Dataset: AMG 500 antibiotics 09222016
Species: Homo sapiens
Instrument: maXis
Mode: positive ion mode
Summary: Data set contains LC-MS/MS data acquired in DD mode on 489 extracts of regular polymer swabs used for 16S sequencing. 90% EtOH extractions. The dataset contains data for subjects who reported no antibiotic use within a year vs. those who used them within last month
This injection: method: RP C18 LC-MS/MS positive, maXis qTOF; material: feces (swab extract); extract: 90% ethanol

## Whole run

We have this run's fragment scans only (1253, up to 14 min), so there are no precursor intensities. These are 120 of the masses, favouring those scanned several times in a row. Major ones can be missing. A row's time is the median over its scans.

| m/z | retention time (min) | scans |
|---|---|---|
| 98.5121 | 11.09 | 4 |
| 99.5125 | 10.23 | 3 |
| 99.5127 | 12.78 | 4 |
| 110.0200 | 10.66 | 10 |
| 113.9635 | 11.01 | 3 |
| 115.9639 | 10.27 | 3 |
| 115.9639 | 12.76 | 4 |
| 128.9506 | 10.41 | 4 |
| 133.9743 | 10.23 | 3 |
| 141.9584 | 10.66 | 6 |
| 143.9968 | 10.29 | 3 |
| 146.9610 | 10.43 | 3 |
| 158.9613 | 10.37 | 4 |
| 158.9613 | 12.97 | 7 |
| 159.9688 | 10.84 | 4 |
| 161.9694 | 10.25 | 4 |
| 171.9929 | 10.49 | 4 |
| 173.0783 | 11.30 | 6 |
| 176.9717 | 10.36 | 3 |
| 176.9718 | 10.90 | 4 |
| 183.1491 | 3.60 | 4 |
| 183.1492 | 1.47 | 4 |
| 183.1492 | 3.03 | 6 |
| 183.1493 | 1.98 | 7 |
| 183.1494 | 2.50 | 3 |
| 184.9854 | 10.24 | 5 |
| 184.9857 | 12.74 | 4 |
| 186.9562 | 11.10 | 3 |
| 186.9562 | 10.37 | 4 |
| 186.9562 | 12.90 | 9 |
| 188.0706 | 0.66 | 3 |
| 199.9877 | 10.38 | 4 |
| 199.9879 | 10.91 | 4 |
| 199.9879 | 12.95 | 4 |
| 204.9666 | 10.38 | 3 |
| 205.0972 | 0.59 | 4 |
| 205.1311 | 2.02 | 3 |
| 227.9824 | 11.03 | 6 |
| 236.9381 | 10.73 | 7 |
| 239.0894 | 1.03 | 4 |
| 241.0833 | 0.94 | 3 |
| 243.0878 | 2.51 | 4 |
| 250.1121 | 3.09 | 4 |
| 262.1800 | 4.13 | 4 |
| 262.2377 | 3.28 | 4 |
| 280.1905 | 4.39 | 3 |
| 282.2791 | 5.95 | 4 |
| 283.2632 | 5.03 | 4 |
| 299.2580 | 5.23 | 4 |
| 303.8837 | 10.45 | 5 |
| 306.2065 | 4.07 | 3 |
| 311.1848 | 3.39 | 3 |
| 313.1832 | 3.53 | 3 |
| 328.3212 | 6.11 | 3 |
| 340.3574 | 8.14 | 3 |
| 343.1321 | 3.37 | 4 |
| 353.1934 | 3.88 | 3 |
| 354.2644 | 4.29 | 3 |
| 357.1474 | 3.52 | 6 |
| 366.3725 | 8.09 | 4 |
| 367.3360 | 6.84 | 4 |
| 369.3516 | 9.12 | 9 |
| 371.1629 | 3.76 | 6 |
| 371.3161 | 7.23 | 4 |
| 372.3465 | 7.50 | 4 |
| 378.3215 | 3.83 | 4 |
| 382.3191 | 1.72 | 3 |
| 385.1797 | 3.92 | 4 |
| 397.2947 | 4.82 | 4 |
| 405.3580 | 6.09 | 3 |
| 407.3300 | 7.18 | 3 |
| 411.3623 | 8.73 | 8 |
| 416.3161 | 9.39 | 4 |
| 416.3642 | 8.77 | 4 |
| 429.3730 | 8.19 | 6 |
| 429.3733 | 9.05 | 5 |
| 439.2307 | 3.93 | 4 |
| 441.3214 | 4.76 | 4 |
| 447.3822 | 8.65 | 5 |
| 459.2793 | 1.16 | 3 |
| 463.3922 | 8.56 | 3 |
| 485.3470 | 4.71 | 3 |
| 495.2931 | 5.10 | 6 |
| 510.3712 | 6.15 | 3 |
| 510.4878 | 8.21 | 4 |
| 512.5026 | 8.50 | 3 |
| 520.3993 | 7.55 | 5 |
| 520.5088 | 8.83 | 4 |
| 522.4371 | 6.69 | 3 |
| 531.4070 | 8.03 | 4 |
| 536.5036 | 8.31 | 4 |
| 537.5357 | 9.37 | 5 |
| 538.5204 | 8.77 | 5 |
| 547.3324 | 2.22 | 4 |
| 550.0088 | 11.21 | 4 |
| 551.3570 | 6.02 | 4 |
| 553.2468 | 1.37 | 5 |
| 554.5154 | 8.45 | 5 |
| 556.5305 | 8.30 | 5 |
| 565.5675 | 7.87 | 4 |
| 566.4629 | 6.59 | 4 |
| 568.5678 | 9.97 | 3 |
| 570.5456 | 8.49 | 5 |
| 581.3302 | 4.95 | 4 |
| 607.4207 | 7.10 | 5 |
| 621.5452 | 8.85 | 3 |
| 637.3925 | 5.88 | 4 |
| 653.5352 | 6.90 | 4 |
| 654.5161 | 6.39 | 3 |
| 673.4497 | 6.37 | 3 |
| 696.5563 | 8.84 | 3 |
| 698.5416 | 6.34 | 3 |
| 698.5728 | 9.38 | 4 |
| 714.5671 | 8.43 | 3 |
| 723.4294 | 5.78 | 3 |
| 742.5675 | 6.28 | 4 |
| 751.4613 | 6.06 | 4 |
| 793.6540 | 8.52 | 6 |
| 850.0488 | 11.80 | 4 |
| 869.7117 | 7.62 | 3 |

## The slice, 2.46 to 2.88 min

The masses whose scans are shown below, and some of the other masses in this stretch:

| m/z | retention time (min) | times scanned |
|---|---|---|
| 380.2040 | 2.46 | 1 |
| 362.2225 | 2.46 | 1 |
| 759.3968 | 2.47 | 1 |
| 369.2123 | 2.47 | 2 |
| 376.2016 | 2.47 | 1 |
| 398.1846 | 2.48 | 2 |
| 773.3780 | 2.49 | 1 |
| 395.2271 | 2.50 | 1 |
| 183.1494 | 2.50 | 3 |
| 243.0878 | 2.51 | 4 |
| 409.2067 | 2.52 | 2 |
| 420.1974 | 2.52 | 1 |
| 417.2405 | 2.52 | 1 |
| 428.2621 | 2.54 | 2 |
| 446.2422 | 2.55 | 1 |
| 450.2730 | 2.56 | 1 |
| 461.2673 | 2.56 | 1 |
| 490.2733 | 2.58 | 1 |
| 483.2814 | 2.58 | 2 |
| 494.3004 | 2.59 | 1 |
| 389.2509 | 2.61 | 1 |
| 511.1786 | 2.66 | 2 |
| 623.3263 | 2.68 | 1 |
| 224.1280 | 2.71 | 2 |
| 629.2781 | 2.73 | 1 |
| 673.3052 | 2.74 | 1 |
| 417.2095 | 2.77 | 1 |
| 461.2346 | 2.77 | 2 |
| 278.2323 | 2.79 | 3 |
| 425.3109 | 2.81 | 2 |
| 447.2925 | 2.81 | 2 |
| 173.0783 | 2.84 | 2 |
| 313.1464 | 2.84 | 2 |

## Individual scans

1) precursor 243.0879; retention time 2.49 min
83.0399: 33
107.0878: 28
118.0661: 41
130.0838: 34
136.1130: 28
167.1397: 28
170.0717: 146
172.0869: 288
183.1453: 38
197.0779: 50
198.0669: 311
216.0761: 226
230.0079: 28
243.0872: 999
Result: Ion formula C12H11N4O2+; adduct and structure open. Confidence 0.98. Likely class: Pteridines and derivatives. This scan alone may not settle the call.
Peak formulas, by exact mass: 170.0717: C10H8N3+ (C2H3NO2 lost); 172.0869: C10H10N3+ (C2HNO2 lost); 216.0761: C11H10N3O2+ (HCN lost); 243.0872: precursor

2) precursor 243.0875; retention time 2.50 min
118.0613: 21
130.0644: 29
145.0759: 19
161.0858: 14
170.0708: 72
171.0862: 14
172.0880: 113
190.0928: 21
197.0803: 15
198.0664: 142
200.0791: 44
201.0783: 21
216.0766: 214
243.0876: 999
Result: Likely lumichrome, Cc1cc2nc3[nH]c(=O)[nH]c(=O)c3nc2cc1C (C12H10N4O2, [M+H]+). Confidence 0.84. Likely class: Pteridines and derivatives.
Peak formulas, by exact mass: 130.0644: C9H8N+; 145.0759: C9H9N2+ (C3H2N2O2 lost); 170.0708: C10H8N3+ (C2H3NO2 lost); 198.0664: C11H8N3O+ (CH3NO lost); 216.0766: C11H10N3O2+ (HCN lost); 243.0876: precursor
Ranked candidates for C12H10N4O2 [M+H]+: lumichrome, Cc1cc2nc3[nH]c(=O)[nH]c(=O)c3nc2cc1C: 84%; none of these: 16%

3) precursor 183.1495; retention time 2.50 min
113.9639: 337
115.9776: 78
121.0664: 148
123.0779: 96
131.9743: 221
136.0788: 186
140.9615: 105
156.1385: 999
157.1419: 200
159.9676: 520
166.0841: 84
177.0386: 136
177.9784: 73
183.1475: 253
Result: Ion C10H19N2O+, likely [M+H]+ of C10H18N2O; structure open. Some main peaks are unassigned, so the spectrum may be mixed.

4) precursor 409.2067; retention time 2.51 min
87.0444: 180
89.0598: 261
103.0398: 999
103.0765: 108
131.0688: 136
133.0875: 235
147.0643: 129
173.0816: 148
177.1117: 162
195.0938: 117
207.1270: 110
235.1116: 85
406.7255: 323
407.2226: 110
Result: Best ion formula, uncertain: C18H33O10+. This scan alone may not settle the call.

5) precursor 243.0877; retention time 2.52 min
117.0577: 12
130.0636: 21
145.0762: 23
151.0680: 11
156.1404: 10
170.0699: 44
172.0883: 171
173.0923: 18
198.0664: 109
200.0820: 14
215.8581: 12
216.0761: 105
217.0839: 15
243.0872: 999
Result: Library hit: lumichrome; C12H10N4O2; [M+H]+; c12nc3cc(C)c(C)cc3nc1[nH]c(=O)[nH]c2=O.
Peak formulas, by exact mass: 145.0762: C9H9N2+ (C3H2N2O2 lost); 170.0699: C10H8N3+ (C2H3NO2 lost); 198.0664: C11H8N3O+ (CH3NO lost); 200.0820: C11H10N3O+ (HNCO lost); 216.0761: C11H10N3O2+ (HCN lost); 243.0872: precursor

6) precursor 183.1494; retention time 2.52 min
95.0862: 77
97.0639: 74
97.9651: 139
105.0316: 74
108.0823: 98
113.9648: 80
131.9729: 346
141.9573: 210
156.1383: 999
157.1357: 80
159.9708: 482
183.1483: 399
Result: Ion C10H19N2O+, likely [M+H]+ of C10H18N2O; structure open.

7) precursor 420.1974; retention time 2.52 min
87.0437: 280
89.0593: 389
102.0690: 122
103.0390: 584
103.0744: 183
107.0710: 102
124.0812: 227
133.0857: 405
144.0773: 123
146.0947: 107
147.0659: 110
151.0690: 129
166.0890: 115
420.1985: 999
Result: Fragments with one fitting formula: 133.0857 C6H13O3+, 103.0390 C4H7O3+, 89.0593 C4H9O2+, 87.0437 C4H7O2+. Often a marker: 133.0857 (polyethylene glycol unit), 89.0593 (polyethylene glycol unit); isomers are possible.

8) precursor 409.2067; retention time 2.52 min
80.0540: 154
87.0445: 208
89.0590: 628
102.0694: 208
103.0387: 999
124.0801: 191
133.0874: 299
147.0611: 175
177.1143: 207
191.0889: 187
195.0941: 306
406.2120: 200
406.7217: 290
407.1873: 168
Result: Best ion formula, uncertain: C18H33O10+.

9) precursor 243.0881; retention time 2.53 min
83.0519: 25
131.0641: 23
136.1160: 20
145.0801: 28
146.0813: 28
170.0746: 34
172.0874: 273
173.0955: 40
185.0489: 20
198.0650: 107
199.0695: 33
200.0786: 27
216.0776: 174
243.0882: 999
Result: Likely lumichrome, Cc1cc2nc3[nH]c(=O)[nH]c(=O)c3nc2cc1C (C12H10N4O2, [M+H]+). Confidence 0.84.
Peak formulas, by exact mass: 172.0874: C10H10N3+ (C2HNO2 lost); 198.0650: C11H8N3O+ (CH3NO lost); 243.0882: precursor
Ranked candidates for C12H10N4O2 [M+H]+: lumichrome, Cc1cc2nc3[nH]c(=O)[nH]c(=O)c3nc2cc1C: 84%; none of these: 16%

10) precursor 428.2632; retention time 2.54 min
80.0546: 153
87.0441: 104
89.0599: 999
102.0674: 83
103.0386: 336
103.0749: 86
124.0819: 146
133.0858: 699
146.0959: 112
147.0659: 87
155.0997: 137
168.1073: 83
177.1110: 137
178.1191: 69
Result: Best ion formula, uncertain: C22H38NO7+. This spectrum alone may not be enough to confirm it. Confidence 0.53.
Peak formulas, by exact mass: 87.0441: C4H7O2+; 89.0599: C4H9O2+; 103.0386: C4H7O3+; 103.0749: C5H11O2+; 133.0858: C6H13O3+; 177.1110: C8H17O4+

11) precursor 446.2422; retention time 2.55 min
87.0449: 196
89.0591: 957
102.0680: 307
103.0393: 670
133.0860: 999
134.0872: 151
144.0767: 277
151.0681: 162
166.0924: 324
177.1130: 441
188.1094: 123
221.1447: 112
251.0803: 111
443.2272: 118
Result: Fragments with one fitting formula: 133.0860 C6H13O3+, 103.0393 C4H7O3+, 89.0591 C4H9O2+. Often a marker: 133.0860 (polyethylene glycol unit), 89.0591 (polyethylene glycol unit); isomers are possible.

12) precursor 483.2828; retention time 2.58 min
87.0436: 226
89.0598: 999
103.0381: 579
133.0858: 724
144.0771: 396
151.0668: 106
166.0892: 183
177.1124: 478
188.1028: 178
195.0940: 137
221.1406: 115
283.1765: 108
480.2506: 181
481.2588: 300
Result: Fragments with one fitting formula: 133.0858 C6H13O3+, 103.0381 C4H7O3+, 89.0598 C4H9O2+, 87.0436 C4H7O2+. Often a marker: 133.0858 (polyethylene glycol unit), 89.0598 (polyethylene glycol unit); isomers are possible.

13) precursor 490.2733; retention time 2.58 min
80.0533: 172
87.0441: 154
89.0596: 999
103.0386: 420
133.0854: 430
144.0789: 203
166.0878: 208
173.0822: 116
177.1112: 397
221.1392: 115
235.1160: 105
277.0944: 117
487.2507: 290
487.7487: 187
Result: Fragments with one fitting formula: 103.0386 C4H7O3+, 89.0596 C4H9O2+, 87.0441 C4H7O2+. Often a marker: 89.0596 (polyethylene glycol unit); isomers are possible.

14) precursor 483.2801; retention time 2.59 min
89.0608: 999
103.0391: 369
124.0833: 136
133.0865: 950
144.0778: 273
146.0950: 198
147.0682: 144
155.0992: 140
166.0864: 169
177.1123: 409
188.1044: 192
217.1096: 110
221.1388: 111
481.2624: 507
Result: Fragments with one fitting formula: 166.0864 C9H12NO2+, 103.0391 C4H7O3+.

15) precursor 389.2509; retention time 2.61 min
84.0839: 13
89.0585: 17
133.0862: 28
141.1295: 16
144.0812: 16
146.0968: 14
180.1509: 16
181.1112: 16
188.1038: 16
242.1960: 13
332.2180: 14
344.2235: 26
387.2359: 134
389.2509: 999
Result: Fragments with one fitting formula: 146.0968 C10H12N+, 144.0812 C10H10N+, 133.0862 C6H13O3+. Often a marker: 133.0862 (polyethylene glycol unit); isomers are possible.

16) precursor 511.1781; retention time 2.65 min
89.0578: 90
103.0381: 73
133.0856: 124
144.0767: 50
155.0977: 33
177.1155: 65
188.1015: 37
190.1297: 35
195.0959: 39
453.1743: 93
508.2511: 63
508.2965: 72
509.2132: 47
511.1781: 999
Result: Fragments with one fitting formula: 133.0856 C6H13O3+, 103.0381 C4H7O3+. Often a marker: 133.0856 (polyethylene glycol unit); isomers are possible.

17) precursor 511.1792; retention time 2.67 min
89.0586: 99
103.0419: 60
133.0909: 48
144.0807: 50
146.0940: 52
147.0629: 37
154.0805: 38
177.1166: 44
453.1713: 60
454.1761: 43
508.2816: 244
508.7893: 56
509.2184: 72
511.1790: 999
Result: Fragments with one fitting formula: 144.0807 C10H10N+, 89.0586 C4H9O2+. Often a marker: 89.0586 (polyethylene glycol unit); isomers are possible.

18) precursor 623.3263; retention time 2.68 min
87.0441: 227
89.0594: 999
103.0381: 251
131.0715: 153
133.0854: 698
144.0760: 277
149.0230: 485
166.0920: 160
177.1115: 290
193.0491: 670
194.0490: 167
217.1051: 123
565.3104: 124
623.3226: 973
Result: Fragments with one fitting formula: 144.0760 C5H10N3O2+, 103.0381 C4H7O3+, 89.0594 C4H9O2+, 87.0441 C4H7O2+. Often a marker: 89.0594 (polyethylene glycol unit); isomers are possible.

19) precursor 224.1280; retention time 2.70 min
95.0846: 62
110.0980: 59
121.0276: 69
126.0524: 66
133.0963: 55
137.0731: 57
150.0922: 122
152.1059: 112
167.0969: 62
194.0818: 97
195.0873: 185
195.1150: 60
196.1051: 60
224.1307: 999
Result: Mass differences fit C5H7NO3 to 95.0846. Fragments with one fitting formula: 95.0846 C7H11+.

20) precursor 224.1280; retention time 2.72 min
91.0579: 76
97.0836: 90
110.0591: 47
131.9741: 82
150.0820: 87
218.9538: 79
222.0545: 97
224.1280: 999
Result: Best ion formula, uncertain: C12H18NO3+. This scan alone may not settle the call.

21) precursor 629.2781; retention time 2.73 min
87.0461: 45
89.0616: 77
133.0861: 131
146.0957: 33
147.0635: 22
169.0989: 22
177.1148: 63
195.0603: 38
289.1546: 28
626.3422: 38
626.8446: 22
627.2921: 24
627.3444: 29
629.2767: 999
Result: Ion formula C28H46NaO14+; adduct and structure open. Another ion of the same compound would help confirm this.

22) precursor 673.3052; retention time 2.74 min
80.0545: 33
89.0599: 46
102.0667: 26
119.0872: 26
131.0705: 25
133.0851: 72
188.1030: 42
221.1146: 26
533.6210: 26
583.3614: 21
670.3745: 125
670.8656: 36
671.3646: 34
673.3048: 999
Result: Best ion formula, uncertain: C30H50NaO15+. This scan alone may not settle the call.

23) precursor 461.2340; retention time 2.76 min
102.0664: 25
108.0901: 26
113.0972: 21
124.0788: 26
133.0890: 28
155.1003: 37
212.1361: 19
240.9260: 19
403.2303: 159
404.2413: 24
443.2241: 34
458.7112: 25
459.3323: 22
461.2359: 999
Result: Mass differences fit H2O to 443.2241.

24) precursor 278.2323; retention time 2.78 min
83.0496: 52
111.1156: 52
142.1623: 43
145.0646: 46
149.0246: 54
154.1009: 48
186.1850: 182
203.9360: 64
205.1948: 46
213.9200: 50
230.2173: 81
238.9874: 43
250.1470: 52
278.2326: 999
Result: Best ion formula, uncertain: C14H32NO4+.

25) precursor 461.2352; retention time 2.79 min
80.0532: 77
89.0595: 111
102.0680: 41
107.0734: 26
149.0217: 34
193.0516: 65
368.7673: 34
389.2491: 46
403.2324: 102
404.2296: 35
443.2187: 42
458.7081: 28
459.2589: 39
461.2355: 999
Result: Fragments with one fitting formula: 89.0595 C4H9O2+. Often a marker: 89.0595 (polyethylene glycol unit); isomers are possible.

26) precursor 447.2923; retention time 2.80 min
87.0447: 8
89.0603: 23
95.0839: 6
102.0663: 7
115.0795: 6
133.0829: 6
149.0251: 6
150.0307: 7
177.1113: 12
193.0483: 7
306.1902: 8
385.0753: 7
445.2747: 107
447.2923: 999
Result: Best ion formula, uncertain: C21H44NaO8+. Another ion of the same compound would help confirm this.

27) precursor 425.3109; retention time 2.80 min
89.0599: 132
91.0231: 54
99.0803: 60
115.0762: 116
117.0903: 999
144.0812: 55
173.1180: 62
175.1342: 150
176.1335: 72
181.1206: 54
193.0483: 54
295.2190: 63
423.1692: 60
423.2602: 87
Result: Tentatively PPG (7), CC(O)COC(C)COC(C)COC(C)COC(C)COC(C)COC(C)CO (C21H44O8, [M+H]+). Confidence 0.60.
Peak formulas, by exact mass: 89.0599: C4H9O2+; 99.0803: C6H11O+; 117.0903: C6H13O2+
Ranked candidates for C21H44O8 [M+H]+: PPG (7), CC(O)COC(C)COC(C)COC(C)COC(C)COC(C)COC(C)CO: 60%; CC(O)COCC(C)OCC(C)OCC(C)OCC(C)OCC(C)OCC(C)O: 4%; none of these: 36%

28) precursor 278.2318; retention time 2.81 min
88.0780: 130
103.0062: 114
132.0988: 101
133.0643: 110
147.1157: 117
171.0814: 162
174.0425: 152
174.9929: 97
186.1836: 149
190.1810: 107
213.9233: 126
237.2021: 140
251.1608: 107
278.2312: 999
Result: Ion formula C14H32NO4+; adduct and structure open. This scan alone may not settle the call.

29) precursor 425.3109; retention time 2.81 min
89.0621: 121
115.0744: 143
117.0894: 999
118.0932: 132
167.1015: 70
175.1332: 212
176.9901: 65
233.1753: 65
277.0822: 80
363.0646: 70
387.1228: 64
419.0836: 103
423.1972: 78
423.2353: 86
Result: Best ion formula, uncertain: C21H45O8+. Some main peaks are unassigned, so the spectrum may be mixed.

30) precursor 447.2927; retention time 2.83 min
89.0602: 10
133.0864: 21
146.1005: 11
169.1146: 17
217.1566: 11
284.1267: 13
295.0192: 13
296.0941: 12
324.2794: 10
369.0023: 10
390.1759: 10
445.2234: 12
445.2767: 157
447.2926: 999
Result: Comes out with scan 27, and the two masses fit one molecule, C21H44O8, as [M+H]+ there and [M+Na]+ here. That would make the ion C21H44NaO8+.

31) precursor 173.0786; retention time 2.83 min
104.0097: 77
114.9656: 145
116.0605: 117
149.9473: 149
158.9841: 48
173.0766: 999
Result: Best ion formula, uncertain: C6H14NaO4+. Another ion of the same compound would help confirm this.

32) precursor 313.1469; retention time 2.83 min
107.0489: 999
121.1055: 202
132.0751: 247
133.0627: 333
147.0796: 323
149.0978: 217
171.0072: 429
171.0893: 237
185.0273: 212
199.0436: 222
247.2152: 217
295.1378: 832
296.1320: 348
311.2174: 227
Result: Fragments with one fitting formula: 107.0489 C7H7O+.

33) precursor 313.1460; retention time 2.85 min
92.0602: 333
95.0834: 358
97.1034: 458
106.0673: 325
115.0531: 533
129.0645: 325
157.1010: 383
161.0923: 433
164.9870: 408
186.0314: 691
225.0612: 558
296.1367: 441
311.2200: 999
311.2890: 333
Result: Fragments with one fitting formula: 157.1010 C12H13+, 115.0531 C9H7+.

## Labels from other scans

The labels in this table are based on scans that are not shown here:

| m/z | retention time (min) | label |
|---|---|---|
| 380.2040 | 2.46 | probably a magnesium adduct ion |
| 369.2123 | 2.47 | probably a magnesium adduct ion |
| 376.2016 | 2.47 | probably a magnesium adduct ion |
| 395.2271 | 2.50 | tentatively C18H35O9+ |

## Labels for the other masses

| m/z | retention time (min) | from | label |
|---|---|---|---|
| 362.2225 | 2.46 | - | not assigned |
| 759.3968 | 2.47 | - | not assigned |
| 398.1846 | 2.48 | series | likely an ethoxylated polymer, one of a series with steps of C2H4O |
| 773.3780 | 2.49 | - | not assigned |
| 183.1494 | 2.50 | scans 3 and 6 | probably C10H18N2O [M+H]+ (the spectrum may be mixed) |
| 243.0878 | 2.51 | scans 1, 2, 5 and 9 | likely lumichrome, C12H10N4O2 [M+H]+ |
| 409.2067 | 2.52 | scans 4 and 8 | tentatively C18H33O10+ |
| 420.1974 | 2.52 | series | likely an ethoxylated polymer, one of a series with steps of C2H4O |
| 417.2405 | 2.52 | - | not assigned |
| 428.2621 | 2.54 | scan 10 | tentatively C22H38NO7+ |
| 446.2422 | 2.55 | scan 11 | not assigned |
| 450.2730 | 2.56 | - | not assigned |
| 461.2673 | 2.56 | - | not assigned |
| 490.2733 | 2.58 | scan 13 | not assigned |
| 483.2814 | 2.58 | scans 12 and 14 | not assigned |
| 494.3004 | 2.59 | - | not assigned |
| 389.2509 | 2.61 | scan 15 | not assigned |
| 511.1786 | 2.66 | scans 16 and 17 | not assigned |
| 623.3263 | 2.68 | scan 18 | not assigned |
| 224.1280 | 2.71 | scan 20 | tentatively C12H18NO3+ |
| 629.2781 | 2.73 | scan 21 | probably C28H46NaO14+ |
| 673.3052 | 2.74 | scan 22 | tentatively C30H50NaO15+ |
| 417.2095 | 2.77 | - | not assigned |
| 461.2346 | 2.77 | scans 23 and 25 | not assigned |
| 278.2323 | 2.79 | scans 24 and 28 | tentatively C14H32NO4+ |
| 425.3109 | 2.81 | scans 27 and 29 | tentatively PPG (7), C21H44O8 [M+H]+, usually a lab contaminant |
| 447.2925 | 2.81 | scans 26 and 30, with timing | probably [M+Na]+ of the molecule that gives 425.3109 (tentatively PPG (7)), usually a lab contaminant |
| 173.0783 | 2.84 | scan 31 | tentatively C6H14NaO4+ |
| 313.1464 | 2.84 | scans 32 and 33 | not assigned |

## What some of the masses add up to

- At 2.81 min, 2 masses probably come from one molecule, tentatively PPG (7) (C21H44O8), usually a lab contaminant: 425.3109 [M+H]+ and 447.2925 [M+Na]+.